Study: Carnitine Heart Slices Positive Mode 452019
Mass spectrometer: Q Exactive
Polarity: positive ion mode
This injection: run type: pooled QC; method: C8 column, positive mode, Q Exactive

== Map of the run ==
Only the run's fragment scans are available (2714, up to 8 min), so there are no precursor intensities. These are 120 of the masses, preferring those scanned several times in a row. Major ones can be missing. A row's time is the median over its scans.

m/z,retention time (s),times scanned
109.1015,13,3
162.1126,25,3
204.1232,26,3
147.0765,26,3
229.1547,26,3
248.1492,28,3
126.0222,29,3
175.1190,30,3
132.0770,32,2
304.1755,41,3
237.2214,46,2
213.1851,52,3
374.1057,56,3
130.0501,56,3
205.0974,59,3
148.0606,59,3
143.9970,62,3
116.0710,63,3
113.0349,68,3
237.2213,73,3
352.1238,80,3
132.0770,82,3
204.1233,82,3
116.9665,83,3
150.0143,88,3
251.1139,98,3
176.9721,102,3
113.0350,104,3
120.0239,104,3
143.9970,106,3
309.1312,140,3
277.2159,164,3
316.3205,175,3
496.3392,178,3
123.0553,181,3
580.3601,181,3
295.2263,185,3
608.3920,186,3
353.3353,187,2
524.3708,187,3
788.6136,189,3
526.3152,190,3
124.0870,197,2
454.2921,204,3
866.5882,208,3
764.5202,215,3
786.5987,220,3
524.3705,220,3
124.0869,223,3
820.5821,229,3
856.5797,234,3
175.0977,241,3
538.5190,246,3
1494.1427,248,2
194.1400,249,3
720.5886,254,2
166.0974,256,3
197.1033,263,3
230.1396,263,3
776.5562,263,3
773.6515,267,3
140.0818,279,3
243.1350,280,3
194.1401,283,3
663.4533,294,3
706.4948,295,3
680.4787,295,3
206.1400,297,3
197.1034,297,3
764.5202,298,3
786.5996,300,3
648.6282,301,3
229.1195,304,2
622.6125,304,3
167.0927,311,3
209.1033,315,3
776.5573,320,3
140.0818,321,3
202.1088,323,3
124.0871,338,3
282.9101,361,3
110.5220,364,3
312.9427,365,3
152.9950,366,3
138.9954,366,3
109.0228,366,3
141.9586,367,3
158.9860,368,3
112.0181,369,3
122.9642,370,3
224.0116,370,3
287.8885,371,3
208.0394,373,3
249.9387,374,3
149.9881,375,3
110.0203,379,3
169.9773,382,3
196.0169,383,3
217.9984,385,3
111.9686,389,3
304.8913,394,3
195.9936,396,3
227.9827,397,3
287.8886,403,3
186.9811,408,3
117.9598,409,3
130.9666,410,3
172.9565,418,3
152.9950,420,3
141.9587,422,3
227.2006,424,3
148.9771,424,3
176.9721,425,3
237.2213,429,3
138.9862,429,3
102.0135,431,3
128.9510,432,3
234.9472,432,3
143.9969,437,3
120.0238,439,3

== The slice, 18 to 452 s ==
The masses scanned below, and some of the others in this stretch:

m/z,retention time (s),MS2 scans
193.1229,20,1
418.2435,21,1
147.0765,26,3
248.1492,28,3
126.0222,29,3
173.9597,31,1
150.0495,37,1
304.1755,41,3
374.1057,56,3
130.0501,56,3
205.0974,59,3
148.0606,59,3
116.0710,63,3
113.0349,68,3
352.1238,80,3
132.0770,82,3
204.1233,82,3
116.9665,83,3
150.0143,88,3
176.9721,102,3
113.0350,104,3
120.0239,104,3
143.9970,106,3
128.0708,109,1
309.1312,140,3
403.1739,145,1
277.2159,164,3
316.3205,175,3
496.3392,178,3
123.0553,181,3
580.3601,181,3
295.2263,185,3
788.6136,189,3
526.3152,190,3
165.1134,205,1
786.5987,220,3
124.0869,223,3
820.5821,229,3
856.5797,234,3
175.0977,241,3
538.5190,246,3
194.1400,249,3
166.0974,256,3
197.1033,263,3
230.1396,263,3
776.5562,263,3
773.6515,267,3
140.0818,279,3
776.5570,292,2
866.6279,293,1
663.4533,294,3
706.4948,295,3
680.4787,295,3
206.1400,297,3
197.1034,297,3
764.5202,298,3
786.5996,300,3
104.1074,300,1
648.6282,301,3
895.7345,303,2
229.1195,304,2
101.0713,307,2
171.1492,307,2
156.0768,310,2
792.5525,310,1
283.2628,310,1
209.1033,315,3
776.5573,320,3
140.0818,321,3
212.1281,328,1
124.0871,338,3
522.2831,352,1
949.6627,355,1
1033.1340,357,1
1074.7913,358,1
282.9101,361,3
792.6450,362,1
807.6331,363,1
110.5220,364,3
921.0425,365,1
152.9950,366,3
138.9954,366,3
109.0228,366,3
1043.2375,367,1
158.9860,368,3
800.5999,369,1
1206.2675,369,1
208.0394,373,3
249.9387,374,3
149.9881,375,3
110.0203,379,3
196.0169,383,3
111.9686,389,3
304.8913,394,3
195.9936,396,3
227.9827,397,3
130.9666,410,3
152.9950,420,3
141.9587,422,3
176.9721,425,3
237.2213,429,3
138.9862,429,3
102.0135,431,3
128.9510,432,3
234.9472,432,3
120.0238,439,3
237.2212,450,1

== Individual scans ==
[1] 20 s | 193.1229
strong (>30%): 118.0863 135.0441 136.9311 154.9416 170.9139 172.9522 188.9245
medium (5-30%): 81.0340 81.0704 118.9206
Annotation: Tentative composition C12H17O2+. Another ion of the same compound would help confirm this. Much of the strong signal is not assigned to this ion.

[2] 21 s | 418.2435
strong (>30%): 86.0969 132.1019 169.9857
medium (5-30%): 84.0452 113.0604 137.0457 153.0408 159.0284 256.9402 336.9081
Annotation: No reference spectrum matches. No formula scored well. Fragments with one fitting formula: 113.0604 C6H9O2+, 86.0969 C5H12N+, 84.0452 C4H6NO+.

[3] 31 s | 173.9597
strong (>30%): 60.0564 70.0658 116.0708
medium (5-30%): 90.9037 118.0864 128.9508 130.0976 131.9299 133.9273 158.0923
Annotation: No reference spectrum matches. No formula scored well.

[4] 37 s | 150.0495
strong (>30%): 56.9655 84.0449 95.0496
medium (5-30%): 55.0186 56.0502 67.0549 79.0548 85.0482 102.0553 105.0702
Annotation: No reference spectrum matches. No formula scored well. Fragments with one fitting formula: 105.0702 C8H9+, 79.0548 C6H7+.

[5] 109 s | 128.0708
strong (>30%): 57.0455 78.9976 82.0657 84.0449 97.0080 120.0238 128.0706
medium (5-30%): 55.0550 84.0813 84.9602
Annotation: Tentative composition C6H10NO2+. The call may need more than this one scan.

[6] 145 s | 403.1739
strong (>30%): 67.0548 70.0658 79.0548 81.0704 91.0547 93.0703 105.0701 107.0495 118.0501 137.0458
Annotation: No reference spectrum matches. No formula scored well. Fragments with one fitting formula: 118.0501 C4H8NO3+, 107.0495 C7H7O+, 105.0701 C8H9+, 93.0703 C7H9+, 91.0547 C7H7+, 81.0704 C6H9+, 79.0548 C6H7+, 70.0658 C4H8N+, 67.0548 C5H7+.

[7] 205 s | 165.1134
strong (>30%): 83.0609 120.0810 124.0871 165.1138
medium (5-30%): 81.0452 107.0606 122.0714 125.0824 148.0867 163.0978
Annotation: Ion formula C8H13N4+; adduct and structure open.
Peak assignments: m/z 81.0452 C4H5N2+ (C4H8N2 lost); m/z 83.0609 C4H7N2+ (C4H6N2 lost); m/z 107.0606 C6H7N2+ (C2H6N2 lost); m/z 122.0714 C6H8N3+ (C2H5N lost); m/z 124.0871 C6H10N3+ (C2H3N lost); m/z 125.0824 C5H9N4+ (C3H4 lost); m/z 148.0867 C8H10N3+ (NH3 lost); m/z 165.1138 C8H13N4+ precursor

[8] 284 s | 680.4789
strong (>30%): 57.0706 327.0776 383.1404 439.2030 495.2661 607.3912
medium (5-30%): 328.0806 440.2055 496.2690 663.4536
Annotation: [M+NH4]+ of C42H63O4P, probably Tris(2,4-di-tert-butylphenyl)phosphate, CC(C)(C)c1ccc(OP(=O)(Oc2ccc(C(C)(C)C)cc2C(C)(C)C)Oc2ccc(C(C)(C)C)cc2C(C)(C)C)c(C(C)(C)C)c1. Likely class: Organic phosphoric acids and derivatives.
Structure candidates for C42H63O4P [M+NH4]+, most likely first: 0.72 Tris(2,4-di-tert-butylphenyl)phosphate, CC(C)(C)c1ccc(OP(=O)(Oc2ccc(C(C)(C)C)cc2C(C)(C)C)Oc2ccc(C(C)(C)C)cc2C(C)(C)C)c(C(C)(C)C)c1; 0.28 not listed
Peak assignments: m/z 57.0706 C4H9+ (*C(C)(C)C); m/z 327.0776 C18H16O4P+; m/z 383.1404 C22H24O4P+; m/z 439.2030 C26H32O4P+; m/z 495.2661 C30H40O4P+; m/z 607.3912 C38H56O4P+ (C4H11N lost); m/z 663.4536 C42H64O4P+ (NH3 lost)

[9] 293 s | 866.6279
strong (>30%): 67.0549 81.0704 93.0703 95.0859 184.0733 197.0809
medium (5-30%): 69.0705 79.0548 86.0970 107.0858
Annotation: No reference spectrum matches. No formula scored well. Fragments with one fitting formula: 107.0858 C8H11+, 95.0859 C7H11+, 93.0703 C7H9+, 86.0970 C5H12N+, 81.0704 C6H9+, 79.0548 C6H7+, 69.0705 C5H9+, 67.0549 C5H7+.

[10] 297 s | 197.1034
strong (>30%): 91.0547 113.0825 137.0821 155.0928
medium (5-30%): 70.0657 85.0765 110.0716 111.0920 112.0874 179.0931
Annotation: Ion C8H13N4O2+, likely [M+H]+ of C8H12N4O2; structure open. A better scan would help confirm this.
Peak assignments: m/z 70.0657 C4H8N+; m/z 85.0765 C4H9N2+; m/z 110.0716 C5H8N3+ (C3H5NO2 lost); m/z 111.0920 C6H11N2+ (C2H2N2O2 lost); m/z 112.0874 C5H10N3+ (C3H3NO2 lost); m/z 113.0825 C4H9N4+ (C4H4O2 lost); m/z 137.0821 C6H9N4+ (C2H4O2 lost); m/z 155.0928 C6H11N4O+ (C2H2O lost); m/z 179.0931 C8H11N4O+ (H2O lost)

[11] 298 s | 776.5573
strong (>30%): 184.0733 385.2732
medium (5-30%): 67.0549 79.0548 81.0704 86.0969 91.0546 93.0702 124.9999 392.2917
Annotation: Tentative composition C45H79NO7P+. Likely class: Glycerophospholipids.
Peak assignments: m/z 67.0549 C5H7+; m/z 79.0548 C6H7+; m/z 81.0704 C6H9+; m/z 86.0969 C5H12N+; m/z 91.0546 C7H7+; m/z 93.0702 C7H9+; m/z 124.9999 C2H6O4P+; m/z 184.0733 C5H15NO4P+; m/z 392.2917 C20H43NO4P+

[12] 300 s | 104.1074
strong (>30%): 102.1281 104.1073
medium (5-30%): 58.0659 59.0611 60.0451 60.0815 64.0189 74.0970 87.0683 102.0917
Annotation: Tentative composition C5H14NO+. May be an in-source fragment.

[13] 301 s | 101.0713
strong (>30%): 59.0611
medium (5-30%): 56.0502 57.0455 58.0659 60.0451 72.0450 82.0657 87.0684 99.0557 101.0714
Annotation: Ion C4H9N2O+, likely [M+H]+ of C4H8N2O; structure open.
Peak assignments: m/z 56.0502 C3H6N+ (CH3NO lost); m/z 57.0455 C2H5N2+ (C2H4O lost); m/z 58.0659 C3H8N+ (HNCO lost); m/z 59.0611 C2H7N2+ (C2H2O lost); m/z 60.0451 C2H6NO+ (C2H3N lost); m/z 72.0450 C3H6NO+ (CH3N lost); m/z 101.0714 C4H9N2O+ precursor

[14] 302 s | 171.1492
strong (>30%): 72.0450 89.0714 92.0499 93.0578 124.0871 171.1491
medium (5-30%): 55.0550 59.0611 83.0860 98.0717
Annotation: Ion C9H19N2O+, likely [M+H]+ of C9H18N2O; structure open.
Structure candidates for C9H18N2O [M+H]+, most likely first: 0.33 3-Cyclohexyl-1,1-dimethylurea, CN(C)C(=O)NC1CCCCC1; 0.67 not listed
Peak assignments: m/z 55.0550 C4H7+; m/z 59.0611 C2H7N2+; m/z 72.0450 C3H6NO+ (C6H13N lost); m/z 83.0860 C6H11+ (C3H8N2O lost); m/z 89.0714 C3H9N2O+ (C6H10 lost); m/z 92.0499 C6H6N+; m/z 93.0578 C6H7N+•

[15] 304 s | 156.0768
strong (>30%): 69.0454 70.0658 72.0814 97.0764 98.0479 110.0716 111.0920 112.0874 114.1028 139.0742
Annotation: Ion C6H10N3O2+, likely [M+H]+ of C6H9N3O2; structure open.
Peak assignments: m/z 69.0454 C3H5N2+ (C3H5NO2 lost); m/z 70.0658 C4H8N+ (C2H2N2O2 lost); m/z 72.0814 C4H10N+ (C2N2O2 lost); m/z 97.0764 C5H9N2+ (CHNO2 lost); m/z 110.0716 C5H8N3+ (CH2O2 lost); m/z 112.0874 C5H10N3+ (CO2 lost); m/z 139.0742 C6H9N3O+•

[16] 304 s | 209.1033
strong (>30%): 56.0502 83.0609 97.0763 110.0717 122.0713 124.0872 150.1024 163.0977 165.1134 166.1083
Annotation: Ion formula C9H13N4O2+; adduct and structure open. A better scan would help confirm this.
Structure candidates for C9H14N4O3 [M+H-H2O]+, most likely first: 0.20 Carnosine, NCCC(=O)NC(Cc1cnc[nH]1)C(=O)O; 0.80 not listed
Peak assignments: m/z 56.0502 C3H6N+; m/z 83.0609 C4H7N2+; m/z 97.0763 C5H9N2+; m/z 110.0717 C5H8N3+ (C4H5NO2 lost); m/z 122.0713 C6H8N3+ (C3H5NO2 lost); m/z 124.0872 C6H10N3+ (C3H3NO2 lost); m/z 150.1024 C8H12N3+ (CHNO2 lost); m/z 163.0977 C8H11N4+ (CH2O2 lost); m/z 165.1134 C8H13N4+ (CO2 lost)

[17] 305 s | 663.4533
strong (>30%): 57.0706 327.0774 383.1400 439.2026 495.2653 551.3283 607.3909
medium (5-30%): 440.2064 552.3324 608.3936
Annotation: This mass peaks at the same time as that of scan 8, and together they fit one molecule, C42H63O4P, as [M+NH4]+ there and [M+H]+ here. From this scan alone: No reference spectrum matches. No formula scored well. Fragments with one fitting formula: 57.0706 C4H9+.

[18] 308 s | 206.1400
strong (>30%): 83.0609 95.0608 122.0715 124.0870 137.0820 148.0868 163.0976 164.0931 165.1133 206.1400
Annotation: Ion formula C10H16N5+; adduct and structure open. A better scan would help confirm this.
Peak assignments: m/z 83.0609 C4H7N2+; m/z 95.0608 C5H7N2+; m/z 122.0715 C6H8N3+ (C4H8N2 lost); m/z 124.0870 C6H10N3+ (C4H6N2 lost); m/z 137.0820 C6H9N4+ (C4H7N lost); m/z 148.0868 C8H10N3+ (C2H6N2 lost); m/z 163.0976 C8H11N4+ (C2H5N lost); m/z 164.0931 C7H10N5+ (C3H6 lost); m/z 165.1133 C8H13N4+ (C2H3N lost); m/z 206.1400 C10H16N5+ precursor

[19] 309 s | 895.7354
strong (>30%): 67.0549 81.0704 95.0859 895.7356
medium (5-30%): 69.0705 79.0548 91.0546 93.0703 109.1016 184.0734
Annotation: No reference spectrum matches. No formula scored well. Fragments with one fitting formula: 109.1016 C8H13+, 95.0859 C7H11+, 93.0703 C7H9+, 91.0546 C7H7+, 81.0704 C6H9+, 79.0548 C6H7+, 69.0705 C5H9+, 67.0549 C5H7+.

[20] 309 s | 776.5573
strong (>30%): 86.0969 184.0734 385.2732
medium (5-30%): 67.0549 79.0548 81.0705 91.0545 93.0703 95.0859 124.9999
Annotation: Tentative composition C45H79NO7P+.
Peak assignments: m/z 67.0549 C5H7+; m/z 79.0548 C6H7+; m/z 81.0705 C6H9+; m/z 86.0969 C5H12N+; m/z 91.0545 C7H7+; m/z 93.0703 C7H9+; m/z 95.0859 C7H11+; m/z 124.9999 C2H6O4P+; m/z 184.0734 C5H15NO4P+

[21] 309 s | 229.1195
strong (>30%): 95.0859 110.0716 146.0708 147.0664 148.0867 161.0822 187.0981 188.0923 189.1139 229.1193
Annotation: Tentative composition C13H18NaO2+. Another ion of the same compound would help confirm this.

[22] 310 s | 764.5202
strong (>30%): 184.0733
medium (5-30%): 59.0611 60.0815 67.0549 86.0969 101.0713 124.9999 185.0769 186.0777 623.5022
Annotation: Tentative composition C43H75NO8P+. Likely class: Glycerophospholipids.
Peak assignments: m/z 60.0815 C3H10N+; m/z 67.0549 C5H7+; m/z 86.0969 C5H12N+; m/z 124.9999 C2H6O4P+; m/z 184.0733 C5H15NO4P+

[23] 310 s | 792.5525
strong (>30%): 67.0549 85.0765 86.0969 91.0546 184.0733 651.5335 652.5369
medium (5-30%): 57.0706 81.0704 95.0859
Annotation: Tentative composition C45H79NO8P+. Likely class: Glycerophospholipids.
Peak assignments: m/z 57.0706 C4H9+; m/z 67.0549 C5H7+; m/z 81.0704 C6H9+; m/z 86.0969 C5H12N+; m/z 91.0546 C7H7+; m/z 95.0859 C7H11+; m/z 184.0733 C5H15NO4P+

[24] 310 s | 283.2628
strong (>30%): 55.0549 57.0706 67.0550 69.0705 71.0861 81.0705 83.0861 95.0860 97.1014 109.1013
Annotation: Ion C18H35O2+, likely [M+H]+ of C18H34O2; structure open. Likely class: Fatty Acyls.
Peak assignments: m/z 55.0549 C4H7+; m/z 57.0706 C4H9+; m/z 67.0550 C5H7+; m/z 69.0705 C5H9+; m/z 71.0861 C5H11+; m/z 81.0705 C6H9+; m/z 83.0861 C6H11+; m/z 95.0860 C7H11+; m/z 97.1014 C7H13+; m/z 109.1013 C8H13+

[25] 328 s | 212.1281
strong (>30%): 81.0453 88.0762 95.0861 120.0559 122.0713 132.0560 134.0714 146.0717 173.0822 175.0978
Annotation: Tentative composition C11H18NO3+.

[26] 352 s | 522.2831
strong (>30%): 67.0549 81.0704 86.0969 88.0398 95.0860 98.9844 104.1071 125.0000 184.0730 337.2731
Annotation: Tentatively the lipid LPS 18:2 (C24H44NO9P, [M+H]+).
Peak assignments: m/z 67.0549 C5H7+; m/z 81.0704 C6H9+; m/z 86.0969 C5H12N+; m/z 88.0398 C3H6NO2+; m/z 95.0860 C7H11+; m/z 98.9844 H4O4P+; m/z 104.1071 C5H14NO+; m/z 125.0000 C2H6O4P+; m/z 184.0730 C5H15NO4P+; m/z 337.2731 C21H37O3+

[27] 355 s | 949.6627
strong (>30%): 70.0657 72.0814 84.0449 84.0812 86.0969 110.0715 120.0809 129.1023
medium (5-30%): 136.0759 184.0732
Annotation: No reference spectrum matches. No formula scored well. Fragments with one fitting formula: 120.0809 C8H10N+, 110.0715 C5H8N3+, 86.0969 C5H12N+, 84.0812 C5H10N+, 84.0449 C4H6NO+, 72.0814 C4H10N+, 70.0657 C4H8N+.

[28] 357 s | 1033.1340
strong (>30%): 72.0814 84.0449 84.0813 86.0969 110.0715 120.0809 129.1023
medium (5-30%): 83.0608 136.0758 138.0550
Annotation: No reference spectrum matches. No formula scored well. Fragments with one fitting formula: 120.0809 C8H10N+, 110.0715 C5H8N3+, 86.0969 C5H12N+, 84.0813 C5H10N+, 84.0449 C4H6NO+, 83.0608 C4H7N2+, 72.0814 C4H10N+.

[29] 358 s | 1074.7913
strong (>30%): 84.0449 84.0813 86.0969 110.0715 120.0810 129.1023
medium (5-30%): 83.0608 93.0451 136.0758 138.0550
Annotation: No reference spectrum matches. No formula scored well. Fragments with one fitting formula: 120.0810 C8H10N+, 110.0715 C5H8N3+, 93.0451 C5H5N2+, 86.0969 C5H12N+, 84.0813 C5H10N+, 84.0449 C4H6NO+, 83.0608 C4H7N2+.

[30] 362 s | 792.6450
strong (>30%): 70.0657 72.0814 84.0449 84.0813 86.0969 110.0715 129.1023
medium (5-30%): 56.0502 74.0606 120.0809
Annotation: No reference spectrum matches. No formula scored well. Fragments with one fitting formula: 120.0809 C8H10N+, 110.0715 C5H8N3+, 86.0969 C5H12N+, 84.0813 C5H10N+, 84.0449 C4H6NO+, 74.0606 C3H8NO+, 72.0814 C4H10N+, 70.0657 C4H8N+, 56.0502 C3H6N+.

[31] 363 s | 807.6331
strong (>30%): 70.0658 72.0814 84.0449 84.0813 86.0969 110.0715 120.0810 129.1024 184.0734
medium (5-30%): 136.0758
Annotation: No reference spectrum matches. No formula scored well. Fragments with one fitting formula: 120.0810 C8H10N+, 110.0715 C5H8N3+, 86.0969 C5H12N+, 84.0813 C5H10N+, 84.0449 C4H6NO+, 72.0814 C4H10N+, 70.0658 C4H8N+.

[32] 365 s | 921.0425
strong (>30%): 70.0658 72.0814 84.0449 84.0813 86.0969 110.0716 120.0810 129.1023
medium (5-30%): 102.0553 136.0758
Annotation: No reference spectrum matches. No formula scored well. Fragments with one fitting formula: 120.0810 C8H10N+, 110.0716 C5H8N3+, 102.0553 C4H8NO2+, 86.0969 C5H12N+, 84.0813 C5H10N+, 84.0449 C4H6NO+, 72.0814 C4H10N+, 70.0658 C4H8N+.

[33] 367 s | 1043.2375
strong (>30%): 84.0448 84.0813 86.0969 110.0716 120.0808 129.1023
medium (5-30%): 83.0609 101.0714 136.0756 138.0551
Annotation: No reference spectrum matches. No formula scored well. Fragments with one fitting formula: 120.0808 C8H10N+, 110.0716 C5H8N3+, 101.0714 C4H9N2O+, 86.0969 C5H12N+, 84.0813 C5H10N+, 84.0448 C4H6NO+, 83.0609 C4H7N2+.

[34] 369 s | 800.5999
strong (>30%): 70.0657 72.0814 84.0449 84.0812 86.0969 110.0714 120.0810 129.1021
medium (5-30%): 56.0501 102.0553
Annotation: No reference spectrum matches. No formula scored well. Fragments with one fitting formula: 120.0810 C8H10N+, 110.0714 C5H8N3+, 102.0553 C4H8NO2+, 86.0969 C5H12N+, 84.0812 C5H10N+, 84.0449 C4H6NO+, 72.0814 C4H10N+, 70.0657 C4H8N+, 56.0501 C3H6N+.

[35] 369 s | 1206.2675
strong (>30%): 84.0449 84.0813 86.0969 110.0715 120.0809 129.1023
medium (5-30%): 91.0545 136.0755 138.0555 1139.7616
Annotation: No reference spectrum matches. No formula scored well. Fragments with one fitting formula: 138.0555 C7H8NO2+, 120.0809 C8H10N+, 110.0715 C5H8N3+, 91.0545 C7H7+, 86.0969 C5H12N+, 84.0813 C5H10N+, 84.0449 C4H6NO+.

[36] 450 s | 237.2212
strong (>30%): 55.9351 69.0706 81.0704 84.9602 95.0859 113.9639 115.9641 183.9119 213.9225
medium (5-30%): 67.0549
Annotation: Ion C16H29O+, likely [M+H]+ of C16H28O; structure open. Much of the strong signal is not assigned to this ion.

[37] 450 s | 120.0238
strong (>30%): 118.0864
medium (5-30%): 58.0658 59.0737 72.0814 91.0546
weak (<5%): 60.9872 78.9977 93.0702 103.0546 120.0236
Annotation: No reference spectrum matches. No formula scored well.

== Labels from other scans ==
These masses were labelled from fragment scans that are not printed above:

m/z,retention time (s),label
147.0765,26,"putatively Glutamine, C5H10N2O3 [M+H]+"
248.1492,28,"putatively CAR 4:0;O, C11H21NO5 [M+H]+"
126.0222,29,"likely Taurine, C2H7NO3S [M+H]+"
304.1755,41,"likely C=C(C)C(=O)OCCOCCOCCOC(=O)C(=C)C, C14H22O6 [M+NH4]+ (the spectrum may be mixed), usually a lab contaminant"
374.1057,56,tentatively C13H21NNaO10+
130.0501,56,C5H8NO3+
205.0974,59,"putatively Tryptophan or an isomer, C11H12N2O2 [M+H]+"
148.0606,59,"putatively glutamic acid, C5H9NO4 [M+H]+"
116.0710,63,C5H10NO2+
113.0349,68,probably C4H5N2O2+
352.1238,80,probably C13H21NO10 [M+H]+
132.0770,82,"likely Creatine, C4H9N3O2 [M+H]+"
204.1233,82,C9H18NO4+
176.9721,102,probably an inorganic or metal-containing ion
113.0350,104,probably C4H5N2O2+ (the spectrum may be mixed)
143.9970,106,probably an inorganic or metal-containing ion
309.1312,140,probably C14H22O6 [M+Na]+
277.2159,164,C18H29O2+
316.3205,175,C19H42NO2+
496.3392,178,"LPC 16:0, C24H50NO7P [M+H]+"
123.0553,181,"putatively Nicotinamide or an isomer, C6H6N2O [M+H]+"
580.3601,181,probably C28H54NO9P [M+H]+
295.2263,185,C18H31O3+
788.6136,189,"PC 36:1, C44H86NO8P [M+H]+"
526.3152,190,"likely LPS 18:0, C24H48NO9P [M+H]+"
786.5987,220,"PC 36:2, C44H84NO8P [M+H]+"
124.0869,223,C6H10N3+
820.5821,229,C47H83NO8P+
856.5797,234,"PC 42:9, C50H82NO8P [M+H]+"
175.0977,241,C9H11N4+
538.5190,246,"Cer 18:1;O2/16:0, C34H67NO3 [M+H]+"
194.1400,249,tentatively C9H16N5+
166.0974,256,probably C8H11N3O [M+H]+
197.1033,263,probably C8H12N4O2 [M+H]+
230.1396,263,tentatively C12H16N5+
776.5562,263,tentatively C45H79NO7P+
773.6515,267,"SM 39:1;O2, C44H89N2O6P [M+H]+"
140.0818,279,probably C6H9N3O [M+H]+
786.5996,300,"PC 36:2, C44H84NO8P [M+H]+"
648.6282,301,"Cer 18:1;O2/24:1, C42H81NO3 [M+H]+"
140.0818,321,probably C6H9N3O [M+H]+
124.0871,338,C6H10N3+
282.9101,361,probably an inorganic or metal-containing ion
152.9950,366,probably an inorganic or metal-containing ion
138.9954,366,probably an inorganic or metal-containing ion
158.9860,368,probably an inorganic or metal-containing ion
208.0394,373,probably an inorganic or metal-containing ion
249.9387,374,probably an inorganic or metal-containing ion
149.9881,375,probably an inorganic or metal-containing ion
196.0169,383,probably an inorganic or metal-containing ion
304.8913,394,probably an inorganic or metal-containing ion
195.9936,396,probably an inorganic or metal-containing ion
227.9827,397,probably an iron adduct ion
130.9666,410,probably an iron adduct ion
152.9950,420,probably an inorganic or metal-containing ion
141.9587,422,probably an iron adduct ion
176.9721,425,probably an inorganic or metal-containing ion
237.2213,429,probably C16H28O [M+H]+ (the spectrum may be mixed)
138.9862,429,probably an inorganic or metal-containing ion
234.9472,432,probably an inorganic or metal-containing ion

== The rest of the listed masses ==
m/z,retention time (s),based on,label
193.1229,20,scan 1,tentatively C12H17O2+ (the spectrum may be mixed)
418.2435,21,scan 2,no label
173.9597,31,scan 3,no label
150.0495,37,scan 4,no label
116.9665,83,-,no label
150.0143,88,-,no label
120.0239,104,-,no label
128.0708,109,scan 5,tentatively C6H10NO2+
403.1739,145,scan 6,no label
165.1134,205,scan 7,C8H13N4+
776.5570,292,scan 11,tentatively C45H79NO7P+
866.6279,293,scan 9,no label
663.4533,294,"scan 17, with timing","probably [M+H]+ of the molecule that gives 680.4787 (likely Tris(2,4-di-tert-butylphenyl)phosphate), usually a lab contaminant"
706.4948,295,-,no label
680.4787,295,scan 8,"likely Tris(2,4-di-tert-butylphenyl)phosphate, C42H63O4P [M+NH4]+, usually a lab contaminant"
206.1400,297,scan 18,probably C10H16N5+
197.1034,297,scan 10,probably C8H12N4O2 [M+H]+
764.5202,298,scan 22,tentatively C43H75NO8P+
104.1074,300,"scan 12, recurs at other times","tentatively C5H14NO+ (perhaps background, or a peak's tail)"
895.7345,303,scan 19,no label
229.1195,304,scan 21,tentatively C13H18NaO2+
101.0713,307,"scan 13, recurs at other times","probably C4H8N2O [M+H]+ (perhaps background, or a peak's tail)"
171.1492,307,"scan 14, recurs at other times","probably C9H18N2O [M+H]+ (perhaps background, or a peak's tail)"
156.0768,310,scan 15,probably C6H9N3O2 [M+H]+
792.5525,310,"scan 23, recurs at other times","tentatively C45H79NO8P+ (perhaps background, or a peak's tail)"
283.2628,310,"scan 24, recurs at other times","probably C18H34O2 [M+H]+ (perhaps background, or a peak's tail)"
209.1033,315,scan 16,probably C9H13N4O2+
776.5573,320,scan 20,tentatively C45H79NO7P+
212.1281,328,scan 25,tentatively C11H18NO3+
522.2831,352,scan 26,"tentatively LPS 18:2, C24H44NO9P [M+H]+"
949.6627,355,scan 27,no label
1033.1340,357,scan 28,no label
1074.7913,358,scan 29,no label
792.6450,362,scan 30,no label
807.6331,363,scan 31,no label
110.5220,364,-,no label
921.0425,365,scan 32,no label
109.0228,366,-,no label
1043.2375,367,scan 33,no label
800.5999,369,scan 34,no label
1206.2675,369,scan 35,no label
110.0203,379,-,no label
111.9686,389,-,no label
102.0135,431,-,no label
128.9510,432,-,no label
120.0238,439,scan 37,no label
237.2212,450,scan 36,probably C16H28O [M+H]+ (the spectrum may be mixed)

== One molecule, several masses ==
- At 295 s, 2 masses probably come from one molecule, likely Tris(2,4-di-tert-butylphenyl)phosphate (C42H63O4P), usually a lab contaminant: 680.4787 [M+NH4]+ and 663.4533 [M+H]+.